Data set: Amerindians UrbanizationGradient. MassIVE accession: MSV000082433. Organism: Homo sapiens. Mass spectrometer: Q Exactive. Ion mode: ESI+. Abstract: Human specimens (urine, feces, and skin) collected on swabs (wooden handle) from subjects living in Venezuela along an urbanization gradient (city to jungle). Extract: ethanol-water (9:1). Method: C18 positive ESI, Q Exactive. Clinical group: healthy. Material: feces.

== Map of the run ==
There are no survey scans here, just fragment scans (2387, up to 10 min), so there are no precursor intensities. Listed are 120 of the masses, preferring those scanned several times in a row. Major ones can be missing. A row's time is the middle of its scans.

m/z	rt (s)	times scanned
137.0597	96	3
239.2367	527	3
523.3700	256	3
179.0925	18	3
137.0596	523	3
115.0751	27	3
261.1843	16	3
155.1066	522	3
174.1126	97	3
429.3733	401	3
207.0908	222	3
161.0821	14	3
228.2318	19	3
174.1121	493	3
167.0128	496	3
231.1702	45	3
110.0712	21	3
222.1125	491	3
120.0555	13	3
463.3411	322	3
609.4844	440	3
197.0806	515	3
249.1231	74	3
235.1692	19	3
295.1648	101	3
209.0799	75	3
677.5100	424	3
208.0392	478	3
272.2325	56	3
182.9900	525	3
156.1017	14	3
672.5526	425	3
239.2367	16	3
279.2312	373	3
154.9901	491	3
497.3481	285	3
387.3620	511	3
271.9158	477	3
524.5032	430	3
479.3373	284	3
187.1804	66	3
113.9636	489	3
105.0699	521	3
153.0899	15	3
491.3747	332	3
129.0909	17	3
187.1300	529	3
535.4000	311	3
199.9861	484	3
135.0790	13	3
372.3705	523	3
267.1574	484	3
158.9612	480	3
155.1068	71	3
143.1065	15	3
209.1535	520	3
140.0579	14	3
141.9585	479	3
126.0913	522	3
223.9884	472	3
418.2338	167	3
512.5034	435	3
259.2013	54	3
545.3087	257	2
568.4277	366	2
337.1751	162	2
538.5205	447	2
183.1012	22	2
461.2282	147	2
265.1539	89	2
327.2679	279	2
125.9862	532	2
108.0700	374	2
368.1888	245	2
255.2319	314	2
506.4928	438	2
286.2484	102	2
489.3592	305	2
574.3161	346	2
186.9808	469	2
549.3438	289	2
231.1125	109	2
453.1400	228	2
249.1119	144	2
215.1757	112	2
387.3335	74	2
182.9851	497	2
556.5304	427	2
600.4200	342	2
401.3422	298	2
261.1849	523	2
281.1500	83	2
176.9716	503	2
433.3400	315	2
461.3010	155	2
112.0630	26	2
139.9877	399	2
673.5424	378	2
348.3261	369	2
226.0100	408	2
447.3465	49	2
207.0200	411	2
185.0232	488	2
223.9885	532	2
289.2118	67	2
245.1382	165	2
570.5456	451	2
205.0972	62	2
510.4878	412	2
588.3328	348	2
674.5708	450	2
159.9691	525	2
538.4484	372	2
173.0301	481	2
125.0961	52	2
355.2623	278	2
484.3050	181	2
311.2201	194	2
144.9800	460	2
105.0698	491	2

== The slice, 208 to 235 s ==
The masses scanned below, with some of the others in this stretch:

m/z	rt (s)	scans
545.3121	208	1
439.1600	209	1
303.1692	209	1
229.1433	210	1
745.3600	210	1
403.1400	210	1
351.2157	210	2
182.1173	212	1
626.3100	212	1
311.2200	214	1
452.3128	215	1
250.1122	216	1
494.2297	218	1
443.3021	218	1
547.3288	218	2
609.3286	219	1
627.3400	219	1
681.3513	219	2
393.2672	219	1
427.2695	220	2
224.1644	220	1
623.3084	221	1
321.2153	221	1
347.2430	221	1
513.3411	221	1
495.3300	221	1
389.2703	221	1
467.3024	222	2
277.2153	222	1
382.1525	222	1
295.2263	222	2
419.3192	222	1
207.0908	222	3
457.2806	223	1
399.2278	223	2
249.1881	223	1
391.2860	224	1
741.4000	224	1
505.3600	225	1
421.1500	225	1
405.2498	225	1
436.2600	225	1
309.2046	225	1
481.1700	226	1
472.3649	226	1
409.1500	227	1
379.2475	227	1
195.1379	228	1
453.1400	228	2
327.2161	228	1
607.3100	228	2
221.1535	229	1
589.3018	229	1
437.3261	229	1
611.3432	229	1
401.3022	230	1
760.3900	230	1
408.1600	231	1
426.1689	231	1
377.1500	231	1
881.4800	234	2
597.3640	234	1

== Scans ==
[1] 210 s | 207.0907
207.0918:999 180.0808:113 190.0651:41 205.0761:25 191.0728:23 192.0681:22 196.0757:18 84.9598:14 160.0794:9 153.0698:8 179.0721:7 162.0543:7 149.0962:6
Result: Ion C14H11N2+, likely [M+H]+ of C14H10N2; structure open.
Peaks: 153.0698 C12H9+ (loss of C2H2N2); 180.0808 C13H10N+ (loss of HCN); 190.0651 C14H8N+ (loss of NH3); 191.0728 C14H9N+•; 192.0681 C13H8N2+•; 207.0918 precursor
Structure candidates for C14H10N2 [M+H]+, most likely first: Phenanthrene-9,10-diimine, N=C1C(=N)c2ccccc2-c2ccccc21: 0.24; C1=CNC2=C(N1)c1cccc3cccc2c13: 0.09; not listed: 0.67

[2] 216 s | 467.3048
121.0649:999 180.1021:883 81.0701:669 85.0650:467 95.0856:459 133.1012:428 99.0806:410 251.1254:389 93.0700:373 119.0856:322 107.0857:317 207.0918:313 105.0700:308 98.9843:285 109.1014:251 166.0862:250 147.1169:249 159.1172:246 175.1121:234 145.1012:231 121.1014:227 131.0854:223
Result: Low-mass fragments fit 159.1172 C12H15+, 147.1169 C11H15+, 145.1012 C11H13+, 133.1012 C10H13+, 131.0854 C10H11+, 119.0856 C9H11+, 109.1014 C8H13+, 107.0857 C8H11+, 105.0700 C8H9+, 95.0856 C7H11+, 93.0700 C7H9+, 81.0701 C6H9+. Formula candidates: C24H43N4O3S+ 0.09. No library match.

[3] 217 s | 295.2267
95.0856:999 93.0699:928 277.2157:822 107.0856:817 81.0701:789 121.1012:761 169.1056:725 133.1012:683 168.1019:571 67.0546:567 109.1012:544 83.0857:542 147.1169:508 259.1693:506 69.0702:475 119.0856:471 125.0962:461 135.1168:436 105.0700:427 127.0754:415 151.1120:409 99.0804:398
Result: Ion formula C18H31O3+; adduct and structure open.
Peaks: 67.0546 C5H7+; 69.0702 C5H9+; 81.0701 C6H9+; 83.0857 C6H11+; 93.0699 C7H9+; 95.0856 C7H11+; 99.0804 C6H11O+; 105.0700 C8H9+; 107.0856 C8H11+; 109.1012 C8H13+; 119.0856 C9H11+; 125.0962 C8H13O+; 127.0754 C7H11O2+; 133.1012 C10H13+; 135.1168 C10H15+; 147.1169 C11H15+; 151.1120 C10H15O+; 277.2157 C18H29O2+ (loss of H2O)

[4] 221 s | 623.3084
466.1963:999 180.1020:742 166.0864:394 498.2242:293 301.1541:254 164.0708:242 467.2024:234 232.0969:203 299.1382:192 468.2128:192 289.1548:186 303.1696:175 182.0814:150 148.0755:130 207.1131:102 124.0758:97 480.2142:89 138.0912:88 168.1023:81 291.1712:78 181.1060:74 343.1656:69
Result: Ion C33H43N4O8+, likely [M+H]+ of C33H42N4O8; structure open. Likely class: Tetrapyrroles and derivatives.
Peaks: 124.0758 C7H10NO+; 138.0912 C8H12NO+; 148.0755 C9H10NO+; 164.0708 C9H10NO2+; 166.0864 C9H12NO2+; 168.1023 C9H14NO2+; 180.1020 C10H14NO2+; 182.0814 C9H12NO3+; 207.1131 C11H15N2O2+; 232.0969 C13H14NO3+; 289.1548 C16H21N2O3+; 291.1712 C16H23N2O3+; 299.1382 C17H19N2O3+; 301.1541 C17H21N2O3+; 303.1696 C17H23N2O3+; 343.1656 C19H23N2O4+; 466.1963 C25H28N3O6+; 468.2128 C25H30N3O6+; 498.2242 C26H32N3O7+

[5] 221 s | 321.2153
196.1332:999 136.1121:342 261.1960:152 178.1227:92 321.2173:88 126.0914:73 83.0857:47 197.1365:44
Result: Best ion formula, uncertain: C18H29N2O3+.
Peaks: 83.0857 C6H11+; 126.0914 C7H12NO+; 136.1121 C9H14N+; 178.1227 C11H16NO+; 196.1332 C11H18NO2+; 261.1960 C16H25N2O+ (loss of C2H4O2); 321.2173 precursor

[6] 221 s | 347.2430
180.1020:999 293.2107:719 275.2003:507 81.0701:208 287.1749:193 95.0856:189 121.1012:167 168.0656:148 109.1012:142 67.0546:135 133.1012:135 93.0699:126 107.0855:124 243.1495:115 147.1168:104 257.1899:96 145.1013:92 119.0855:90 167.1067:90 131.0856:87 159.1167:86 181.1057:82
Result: Ion C18H35O6+, likely [M+H]+ of C18H34O6; structure open.
Peaks: 67.0546 C5H7+; 81.0701 C6H9+; 93.0699 C7H9+; 95.0856 C7H11+; 107.0855 C8H11+; 109.1012 C8H13+; 119.0855 C9H11+; 131.0856 C10H11+; 133.1012 C10H13+; 145.1013 C11H13+; 147.1168 C11H15+; 159.1167 C12H15+; 167.1067 C10H15O2+; 257.1899 C18H25O+; 275.2003 C18H27O2+; 293.2107 C18H29O3+ (loss of 3 H2O)
Structure candidates for C18H34O6 [M+H]+, most likely first: Phloionic acid, O=C(O)CCCCCCCC(O)C(O)CCCCCCCC(=O)O: 0.37; 13-(2,3-dihydroxycyclopentyl)-6,7-dihydroxytridecanoic acid, O=C(O)CCCCC(O)C(O)CCCCCCC1CCC(O)C1O: 0.05; not listed: 0.58

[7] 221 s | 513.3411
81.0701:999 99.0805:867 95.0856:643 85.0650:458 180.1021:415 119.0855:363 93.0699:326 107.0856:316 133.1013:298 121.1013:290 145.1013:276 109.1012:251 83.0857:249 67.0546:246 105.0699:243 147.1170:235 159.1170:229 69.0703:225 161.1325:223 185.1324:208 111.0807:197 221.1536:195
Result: Ion C28H49O8+, likely [M+H]+ of C28H48O8; structure open. A better scan would help confirm this.
Peaks: 67.0546 C5H7+; 69.0703 C5H9+; 81.0701 C6H9+; 83.0857 C6H11+; 85.0650 C5H9O+; 93.0699 C7H9+; 95.0856 C7H11+; 99.0805 C6H11O+; 105.0699 C8H9+; 107.0856 C8H11+; 109.1012 C8H13+; 111.0807 C7H11O+; 119.0855 C9H11+; 133.1013 C10H13+; 145.1013 C11H13+; 147.1170 C11H15+; 159.1170 C12H15+; 161.1325 C12H17+; 185.1324 C14H17+; 221.1536 C14H21O2+

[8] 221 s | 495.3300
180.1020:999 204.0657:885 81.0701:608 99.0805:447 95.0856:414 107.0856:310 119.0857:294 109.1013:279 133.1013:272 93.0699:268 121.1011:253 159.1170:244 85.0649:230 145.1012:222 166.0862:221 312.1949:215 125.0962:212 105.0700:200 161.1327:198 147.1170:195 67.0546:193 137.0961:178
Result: Ion formula C28H47O7+; adduct and structure open.
Peaks: 67.0546 C5H7+; 81.0701 C6H9+; 85.0649 C5H9O+; 93.0699 C7H9+; 95.0856 C7H11+; 99.0805 C6H11O+; 105.0700 C8H9+; 107.0856 C8H11+; 109.1013 C8H13+; 119.0857 C9H11+; 125.0962 C8H13O+; 133.1013 C10H13+; 137.0961 C9H13O+; 145.1012 C11H13+; 147.1170 C11H15+; 159.1170 C12H15+; 161.1327 C12H17+; 312.1949 C17H28O5+•
Structure candidates for C28H46O7 [M+H]+, most likely first: Pladienolide A, CCC(O)C(C)C1OC1CC(C)C=CC=C(C)C1OC(=O)CC(O)CCC(C)(O)C(O)C=CC1C: 0.10; CCC(O)C(C)C1OC1CC(C)C=CC=CC1OC(=O)C(C)C(O)CCC(C)(O)C(O)C=CC1C: 0.07; CCC(O)C(C)C1OC1CC(C)(O)C=CC=C(C)C1OC(=O)CC(O)CCC(C)(O)CC=CC1C: 0.04; CCC(O)C(C)C1OC1CC(C)C=CC=C(C)C1OC(=O)CC(O)CCC(C)(O)CCC(=O)C1C: 0.03; not listed: 0.76

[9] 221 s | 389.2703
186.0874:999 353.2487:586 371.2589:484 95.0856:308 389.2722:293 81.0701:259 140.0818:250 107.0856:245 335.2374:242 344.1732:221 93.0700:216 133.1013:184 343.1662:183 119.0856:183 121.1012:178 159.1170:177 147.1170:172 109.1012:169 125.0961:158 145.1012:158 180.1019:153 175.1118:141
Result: Best ion formula, uncertain: C24H37O4+. Likely class: Steroids and steroid derivatives.
Peaks: 81.0701 C6H9+; 93.0700 C7H9+; 95.0856 C7H11+; 107.0856 C8H11+; 109.1012 C8H13+; 119.0856 C9H11+; 125.0961 C8H13O+; 133.1013 C10H13+; 145.1012 C11H13+; 147.1170 C11H15+; 159.1170 C12H15+; 175.1118 C12H15O+; 335.2374 C24H31O+ (loss of 3 H2O); 353.2487 C24H33O2+ (loss of 2 H2O); 371.2589 C24H35O3+ (loss of H2O); 389.2722 precursor
Structure candidates for C24H36O4 [M+H]+, most likely first: 3,12-Diketocholanic acid, CC(CCC(=O)O)C1CCC2C3CCC4CC(=O)CCC4(C)C3CC(=O)C12C: 0.10; not listed: 0.90

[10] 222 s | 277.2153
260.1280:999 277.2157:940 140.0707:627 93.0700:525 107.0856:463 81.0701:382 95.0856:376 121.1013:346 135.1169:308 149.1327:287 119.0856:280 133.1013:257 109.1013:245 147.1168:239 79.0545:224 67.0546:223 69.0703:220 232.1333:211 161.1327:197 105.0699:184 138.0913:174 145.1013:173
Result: Ion formula C18H29O2+; adduct and structure open.
Peaks: 67.0546 C5H7+; 69.0703 C5H9+; 79.0545 C6H7+; 81.0701 C6H9+; 93.0700 C7H9+; 95.0856 C7H11+; 105.0699 C8H9+; 107.0856 C8H11+; 109.1013 C8H13+; 119.0856 C9H11+; 133.1013 C10H13+; 135.1169 C10H15+; 145.1013 C11H13+; 147.1168 C11H15+; 149.1327 C11H17+; 161.1327 C12H17+; 277.2157 precursor

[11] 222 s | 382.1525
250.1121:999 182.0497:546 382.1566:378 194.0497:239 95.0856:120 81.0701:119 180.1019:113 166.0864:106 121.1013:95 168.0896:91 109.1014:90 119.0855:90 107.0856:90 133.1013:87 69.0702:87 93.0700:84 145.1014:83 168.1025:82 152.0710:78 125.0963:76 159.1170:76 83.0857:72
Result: Best ion formula, uncertain: C16H24N5O4S+. This spectrum alone may not be enough to confirm it.
Peaks: 69.0702 C5H9+; 81.0701 C6H9+; 83.0857 C6H11+; 93.0700 C7H9+; 95.0856 C7H11+; 107.0856 C8H11+; 109.1014 C8H13+; 119.0855 C9H11+; 125.0963 C8H13O+; 133.1013 C10H13+; 145.1014 C11H13+; 152.0710 C8H10NO2+; 159.1170 C12H15+; 166.0864 C9H12NO2+; 168.1025 C9H14NO2+; 180.1019 C10H14NO2+; 182.0497 C6H8N5S+; 194.0497 C7H8N5S+; 250.1121 C11H16N5S+; 382.1566 precursor
Structure candidates for C16H23N5O4S [M+H]+, most likely first: CSc1nc(NCC=C(C)C)c2ncn(C3OC(CO)C(O)C3O)c2n1: 0.34; not listed: 0.66

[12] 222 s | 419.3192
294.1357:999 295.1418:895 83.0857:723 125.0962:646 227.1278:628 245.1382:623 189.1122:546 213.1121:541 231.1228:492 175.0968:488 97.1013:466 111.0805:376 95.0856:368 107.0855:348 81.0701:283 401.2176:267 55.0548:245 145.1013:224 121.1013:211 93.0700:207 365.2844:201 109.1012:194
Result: Low-mass fragments fit 145.1013 C11H13+, 109.1012 C8H13+, 107.0855 C8H11+, 97.1013 C7H13+, 95.0856 C7H11+, 93.0700 C7H9+, 83.0857 C6H11+, 81.0701 C6H9+, 55.0548 C4H7+. No formula scored well. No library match.

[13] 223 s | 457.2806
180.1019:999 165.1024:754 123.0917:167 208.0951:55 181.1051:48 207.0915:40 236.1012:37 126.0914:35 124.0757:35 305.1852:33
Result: Best ion formula, uncertain: C25H37N4O4+.
Peaks: 123.0917 C7H11N2+; 165.1024 C9H13N2O+; 180.1019 C10H14NO2+; 207.0915 C14H11N2+

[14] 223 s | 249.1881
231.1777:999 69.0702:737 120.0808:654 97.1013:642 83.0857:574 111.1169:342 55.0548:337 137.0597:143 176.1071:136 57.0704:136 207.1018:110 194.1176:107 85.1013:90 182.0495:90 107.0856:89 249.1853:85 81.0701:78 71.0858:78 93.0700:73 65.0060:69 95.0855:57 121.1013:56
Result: Losses from the precursor: H2O to 231.1777. Low-mass fragments fit 85.1013 C6H13+, 71.0858 C5H11+, 57.0704 C4H9+. No formula scored well. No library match.

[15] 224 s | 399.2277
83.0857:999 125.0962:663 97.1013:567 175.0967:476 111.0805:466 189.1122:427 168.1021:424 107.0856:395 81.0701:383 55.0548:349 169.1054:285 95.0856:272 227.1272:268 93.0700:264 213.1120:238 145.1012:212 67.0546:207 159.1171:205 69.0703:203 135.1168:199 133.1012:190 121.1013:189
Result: Ion C23H31N2O4+, likely [M+H]+ of C23H30N2O4; structure open. A better scan would help confirm this.
Peaks: 55.0548 C4H7+; 67.0546 C5H7+; 69.0703 C5H9+; 81.0701 C6H9+; 83.0857 C6H11+; 93.0700 C7H9+; 95.0856 C7H11+; 97.1013 C7H13+; 107.0856 C8H11+; 111.0805 C7H11O+; 125.0962 C8H13O+; 133.1012 C10H13+; 135.1168 C10H15+; 145.1012 C11H13+; 159.1171 C12H15+; 168.1021 C9H14NO2+; 175.0967 C8H15O4+; 189.1122 C9H17O4+; 213.1120 C11H17O4+; 227.1272 C12H19O4+

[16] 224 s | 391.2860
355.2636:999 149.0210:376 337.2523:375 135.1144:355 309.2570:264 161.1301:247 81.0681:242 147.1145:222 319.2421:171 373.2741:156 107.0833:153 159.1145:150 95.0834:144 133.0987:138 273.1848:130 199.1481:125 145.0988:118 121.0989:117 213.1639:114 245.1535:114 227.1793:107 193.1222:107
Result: Ion C24H39O4+, likely [M+H]+ of C24H38O4; structure open. Likely class: Steroids and steroid derivatives. A better scan would help confirm this.
Peaks: 193.1222 C12H17O2+; 199.1481 C15H19+; 213.1639 C16H21+; 227.1793 C17H23+; 245.1535 C16H21O2+; 273.1848 C18H25O2+; 309.2570 C23H33+; 319.2421 C24H31+; 337.2523 C24H33O+ (loss of 3 H2O); 355.2636 C24H35O2+ (loss of 2 H2O); 373.2741 C24H37O3+ (loss of H2O)
Structure candidates for C24H38O4 [M+H]+, most likely first: 3beta,7beta-Dihydroxychol-5-en-24-oic Acid, CC(CCC(=O)O)C1CCC2C3C(O)C=C4CC(O)CCC4(C)C3CCC12C: 0.05; 3beta,6beta-Dihydroxychol-4-en-24-oic Acid, CC(CCC(=O)O)C1CCC2C3CC(O)C4=CC(O)CCC4(C)C3CCC12C: 0.04; 3beta-Hydroxy-11-oxo-5beta-cholan-24-oic Acid, CC(CCC(=O)O)C1CCC2C3CCC4CC(O)CCC4(C)C3C(=O)CC12C: 0.03; not listed: 0.88

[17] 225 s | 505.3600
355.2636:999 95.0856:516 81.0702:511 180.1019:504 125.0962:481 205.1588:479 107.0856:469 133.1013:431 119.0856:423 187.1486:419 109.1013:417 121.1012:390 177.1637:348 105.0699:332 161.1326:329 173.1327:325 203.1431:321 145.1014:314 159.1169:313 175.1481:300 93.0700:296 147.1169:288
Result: Low-mass fragments fit 173.1327 C13H17+, 161.1326 C12H17+, 159.1169 C12H15+, 147.1169 C11H15+, 145.1014 C11H13+, 133.1013 C10H13+, 119.0856 C9H11+, 109.1013 C8H13+, 107.0856 C8H11+, 105.0699 C8H9+, 95.0856 C7H11+, 93.0700 C7H9+, 81.0702 C6H9+. No formula scored well. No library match.

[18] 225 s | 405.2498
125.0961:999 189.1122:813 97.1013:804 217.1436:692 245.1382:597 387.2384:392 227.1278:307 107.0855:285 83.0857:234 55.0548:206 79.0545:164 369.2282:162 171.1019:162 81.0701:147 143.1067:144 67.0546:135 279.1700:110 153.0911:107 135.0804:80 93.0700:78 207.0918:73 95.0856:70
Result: Best ion formula, uncertain: C20H37O8+.
Peaks: 55.0548 C4H7+; 67.0546 C5H7+; 79.0545 C6H7+; 81.0701 C6H9+; 83.0857 C6H11+; 93.0700 C7H9+; 95.0856 C7H11+; 97.1013 C7H13+; 107.0855 C8H11+; 125.0961 C8H13O+; 135.0804 C9H11O+; 143.1067 C8H15O2+; 153.0911 C9H13O2+; 171.1019 C9H15O3+; 189.1122 C9H17O4+; 217.1436 C11H21O4+; 227.1278 C12H19O4+; 245.1382 C12H21O5+; 369.2282 C20H33O6+ (loss of 2 H2O); 387.2384 C20H35O7+ (loss of H2O)

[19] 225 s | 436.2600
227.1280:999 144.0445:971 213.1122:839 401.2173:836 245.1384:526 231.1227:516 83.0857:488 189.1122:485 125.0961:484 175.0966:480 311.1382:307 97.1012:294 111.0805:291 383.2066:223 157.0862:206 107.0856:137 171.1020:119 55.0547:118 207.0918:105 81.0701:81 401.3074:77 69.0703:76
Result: Low-mass fragments fit 171.1020 C9H15O3+, 157.0862 C8H13O3+, 107.0856 C8H11+, 97.1012 C7H13+, 83.0857 C6H11+, 81.0701 C6H9+, 69.0703 C5H9+, 55.0547 C4H7+. No formula scored well. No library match.

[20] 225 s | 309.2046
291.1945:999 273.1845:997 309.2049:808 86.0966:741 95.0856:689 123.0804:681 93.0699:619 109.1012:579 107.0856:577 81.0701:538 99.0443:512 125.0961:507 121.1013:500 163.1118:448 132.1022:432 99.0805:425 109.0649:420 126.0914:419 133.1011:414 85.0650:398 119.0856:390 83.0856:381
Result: Losses from the precursor: H2O to 291.1945, 2 H2O to 273.1845. Low-mass fragments fit 133.1011 C10H13+, 132.1022 C6H14NO2+, 119.0856 C9H11+, 109.1012 C8H13+, 107.0856 C8H11+, 99.0443 C5H7O2+, 95.0856 C7H11+, 93.0699 C7H9+, 86.0966 C5H12N+, 83.0856 C6H11+, 81.0701 C6H9+. No formula scored well. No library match.

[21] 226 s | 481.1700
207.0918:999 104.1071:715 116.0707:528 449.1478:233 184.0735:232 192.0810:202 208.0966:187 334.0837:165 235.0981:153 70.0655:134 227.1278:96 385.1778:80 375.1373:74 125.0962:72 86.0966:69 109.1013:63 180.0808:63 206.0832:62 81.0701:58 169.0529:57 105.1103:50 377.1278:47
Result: Low-mass fragments fit 116.0707 C5H10NO2+, 109.1013 C8H13+, 104.1071 C5H14NO+, 86.0966 C5H12N+, 81.0701 C6H9+, 70.0655 C4H8N+. No formula scored well. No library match.

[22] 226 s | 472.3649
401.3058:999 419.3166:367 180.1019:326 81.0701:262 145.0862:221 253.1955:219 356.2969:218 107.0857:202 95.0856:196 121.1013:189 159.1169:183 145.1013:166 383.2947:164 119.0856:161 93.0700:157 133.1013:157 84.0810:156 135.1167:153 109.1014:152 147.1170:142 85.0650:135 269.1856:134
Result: Best ion formula, uncertain: C26H50NO6+.
Peaks: 81.0701 C6H9+; 85.0650 C5H9O+; 93.0700 C7H9+; 95.0856 C7H11+; 107.0857 C8H11+; 109.1014 C8H13+; 119.0856 C9H11+; 133.1013 C10H13+; 135.1167 C10H15+; 145.0862 C7H13O3+; 145.1013 C11H13+; 147.1170 C11H15+; 159.1169 C12H15+; 180.1019 C10H14NO2+; 253.1955 C19H25+; 356.2969 C24H38NO+; 383.2947 C26H39O2+; 401.3058 C26H41O3+; 419.3166 C26H43O4+ (loss of 2 H2O + NH3)

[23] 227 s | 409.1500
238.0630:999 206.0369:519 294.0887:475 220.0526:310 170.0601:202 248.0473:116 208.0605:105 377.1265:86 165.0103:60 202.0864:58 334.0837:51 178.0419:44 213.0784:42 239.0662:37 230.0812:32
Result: C20H25ClN2O5, seen as [M+H]+. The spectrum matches amlodipine, CCOC(=O)C1=C(COCCN)NC(C)=C(C(=O)OC)C1c1ccccc1Cl (MSI level 2). Compound class: Organoheterocyclic compounds / Pyridines and derivatives.
Peaks: 165.0103 C9H6ClO+; 170.0601 C11H8NO+; 178.0419 C10H9ClN+; 202.0864 C12H12NO2+; 206.0369 C11H9ClNO+; 208.0605 C10H10NO4+; 213.0784 C10H14ClN2O+; 220.0526 C12H11ClNO+; 230.0812 C13H12NO3+; 238.0630 C12H13ClNO2+; 248.0473 C13H11ClNO2+; 294.0887 C15H17ClNO3+; 334.0837 C17H17ClNO4+ from *C1=C(C(=O)OCC)C(c2ccccc2Cl)C(C(=O)OC)=C(C)N1; 377.1265 C19H22ClN2O4+ (loss of CH4O)

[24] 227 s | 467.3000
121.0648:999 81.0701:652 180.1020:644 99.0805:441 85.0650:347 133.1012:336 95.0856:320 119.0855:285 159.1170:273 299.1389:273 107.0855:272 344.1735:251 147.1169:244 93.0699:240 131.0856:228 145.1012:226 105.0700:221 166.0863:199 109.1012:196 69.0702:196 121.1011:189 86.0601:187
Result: Best ion formula, uncertain: C26H43O7+.
Peaks: 69.0702 C5H9+; 81.0701 C6H9+; 85.0650 C5H9O+; 93.0699 C7H9+; 95.0856 C7H11+; 99.0805 C6H11O+; 105.0700 C8H9+; 107.0855 C8H11+; 109.1012 C8H13+; 119.0855 C9H11+; 121.0648 C8H9O+; 131.0856 C10H11+; 133.1012 C10H13+; 145.1012 C11H13+; 147.1169 C11H15+; 159.1170 C12H15+

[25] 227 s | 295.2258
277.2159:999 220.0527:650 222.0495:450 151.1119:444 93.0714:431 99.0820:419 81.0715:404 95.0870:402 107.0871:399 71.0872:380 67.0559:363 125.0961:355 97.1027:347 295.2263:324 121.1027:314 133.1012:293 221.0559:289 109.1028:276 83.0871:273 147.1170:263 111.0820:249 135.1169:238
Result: Ion formula C18H31O3+; adduct and structure open. Some main peaks are unassigned, so the spectrum may be mixed.

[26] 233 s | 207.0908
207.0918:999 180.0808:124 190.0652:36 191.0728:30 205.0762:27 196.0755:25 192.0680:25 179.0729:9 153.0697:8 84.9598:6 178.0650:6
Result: Ion formula C14H11N2+; adduct and structure open.
Peaks: 153.0697 C12H9+ (loss of C2H2N2); 178.0650 C13H8N+ (loss of CH3N); 180.0808 C13H10N+ (loss of HCN); 190.0652 C14H8N+ (loss of NH3); 191.0728 C14H9N+•; 192.0680 C13H8N2+•; 207.0918 precursor

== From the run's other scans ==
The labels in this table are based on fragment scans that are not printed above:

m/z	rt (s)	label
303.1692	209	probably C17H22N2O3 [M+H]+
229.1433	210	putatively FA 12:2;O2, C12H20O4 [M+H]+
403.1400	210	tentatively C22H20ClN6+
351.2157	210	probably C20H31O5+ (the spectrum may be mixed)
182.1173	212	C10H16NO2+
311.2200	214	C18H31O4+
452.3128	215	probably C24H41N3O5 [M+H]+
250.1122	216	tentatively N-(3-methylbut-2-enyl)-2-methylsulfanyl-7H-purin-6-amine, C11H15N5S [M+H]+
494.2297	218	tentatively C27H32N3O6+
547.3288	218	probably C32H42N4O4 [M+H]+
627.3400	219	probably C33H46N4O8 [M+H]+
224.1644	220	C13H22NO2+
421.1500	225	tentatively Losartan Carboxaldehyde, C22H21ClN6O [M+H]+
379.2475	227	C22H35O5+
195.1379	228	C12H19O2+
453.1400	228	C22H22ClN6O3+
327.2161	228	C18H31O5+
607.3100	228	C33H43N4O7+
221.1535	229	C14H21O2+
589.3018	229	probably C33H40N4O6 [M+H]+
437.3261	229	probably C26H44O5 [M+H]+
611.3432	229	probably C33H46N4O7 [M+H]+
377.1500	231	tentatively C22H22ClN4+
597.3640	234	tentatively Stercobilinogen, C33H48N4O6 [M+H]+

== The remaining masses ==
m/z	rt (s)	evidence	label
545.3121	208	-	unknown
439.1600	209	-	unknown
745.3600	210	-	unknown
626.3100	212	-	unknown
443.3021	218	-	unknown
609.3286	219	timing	probably [M+H-H2O]+ of the molecule that gives 627.3400 (C33H46N4O8)
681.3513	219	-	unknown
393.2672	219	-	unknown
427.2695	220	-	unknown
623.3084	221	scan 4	probably C33H42N4O8 [M+H]+
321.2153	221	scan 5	tentatively C18H29N2O3+
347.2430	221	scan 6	probably C18H34O6 [M+H]+
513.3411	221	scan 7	probably C28H48O8 [M+H]+
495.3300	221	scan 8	C28H47O7+
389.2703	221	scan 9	tentatively C24H37O4+
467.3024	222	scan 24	tentatively C26H43O7+
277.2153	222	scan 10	C18H29O2+
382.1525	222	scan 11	tentatively C16H24N5O4S+
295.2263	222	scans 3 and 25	C18H31O3+
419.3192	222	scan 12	unknown
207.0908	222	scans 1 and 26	probably C14H10N2 [M+H]+
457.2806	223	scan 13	tentatively C25H37N4O4+
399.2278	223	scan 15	probably C23H30N2O4 [M+H]+
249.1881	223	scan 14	unknown
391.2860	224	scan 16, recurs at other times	probably C24H38O4 [M+H]+ (perhaps background, or a peak's tail)
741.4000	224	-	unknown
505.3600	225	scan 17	unknown
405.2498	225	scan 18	tentatively C20H37O8+
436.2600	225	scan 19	unknown
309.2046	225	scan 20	unknown
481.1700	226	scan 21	unknown
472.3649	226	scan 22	tentatively C26H50NO6+
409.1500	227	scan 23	putatively amlodipine, C20H25ClN2O5 [M+H]+
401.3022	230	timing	probably [M+H-2H2O]+ of the molecule that gives 437.3261 (C26H44O5)
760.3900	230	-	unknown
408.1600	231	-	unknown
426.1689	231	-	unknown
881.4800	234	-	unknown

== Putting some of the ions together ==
- At 219 s, 2 masses probably come from one molecule, C33H46N4O8: 627.3400 [M+H]+ and 609.3286 [M+H-H2O]+.
- At 229 s, 2 masses probably come from one molecule, C26H44O5: 437.3261 [M+H]+ and 401.3022 [M+H-2H2O]+.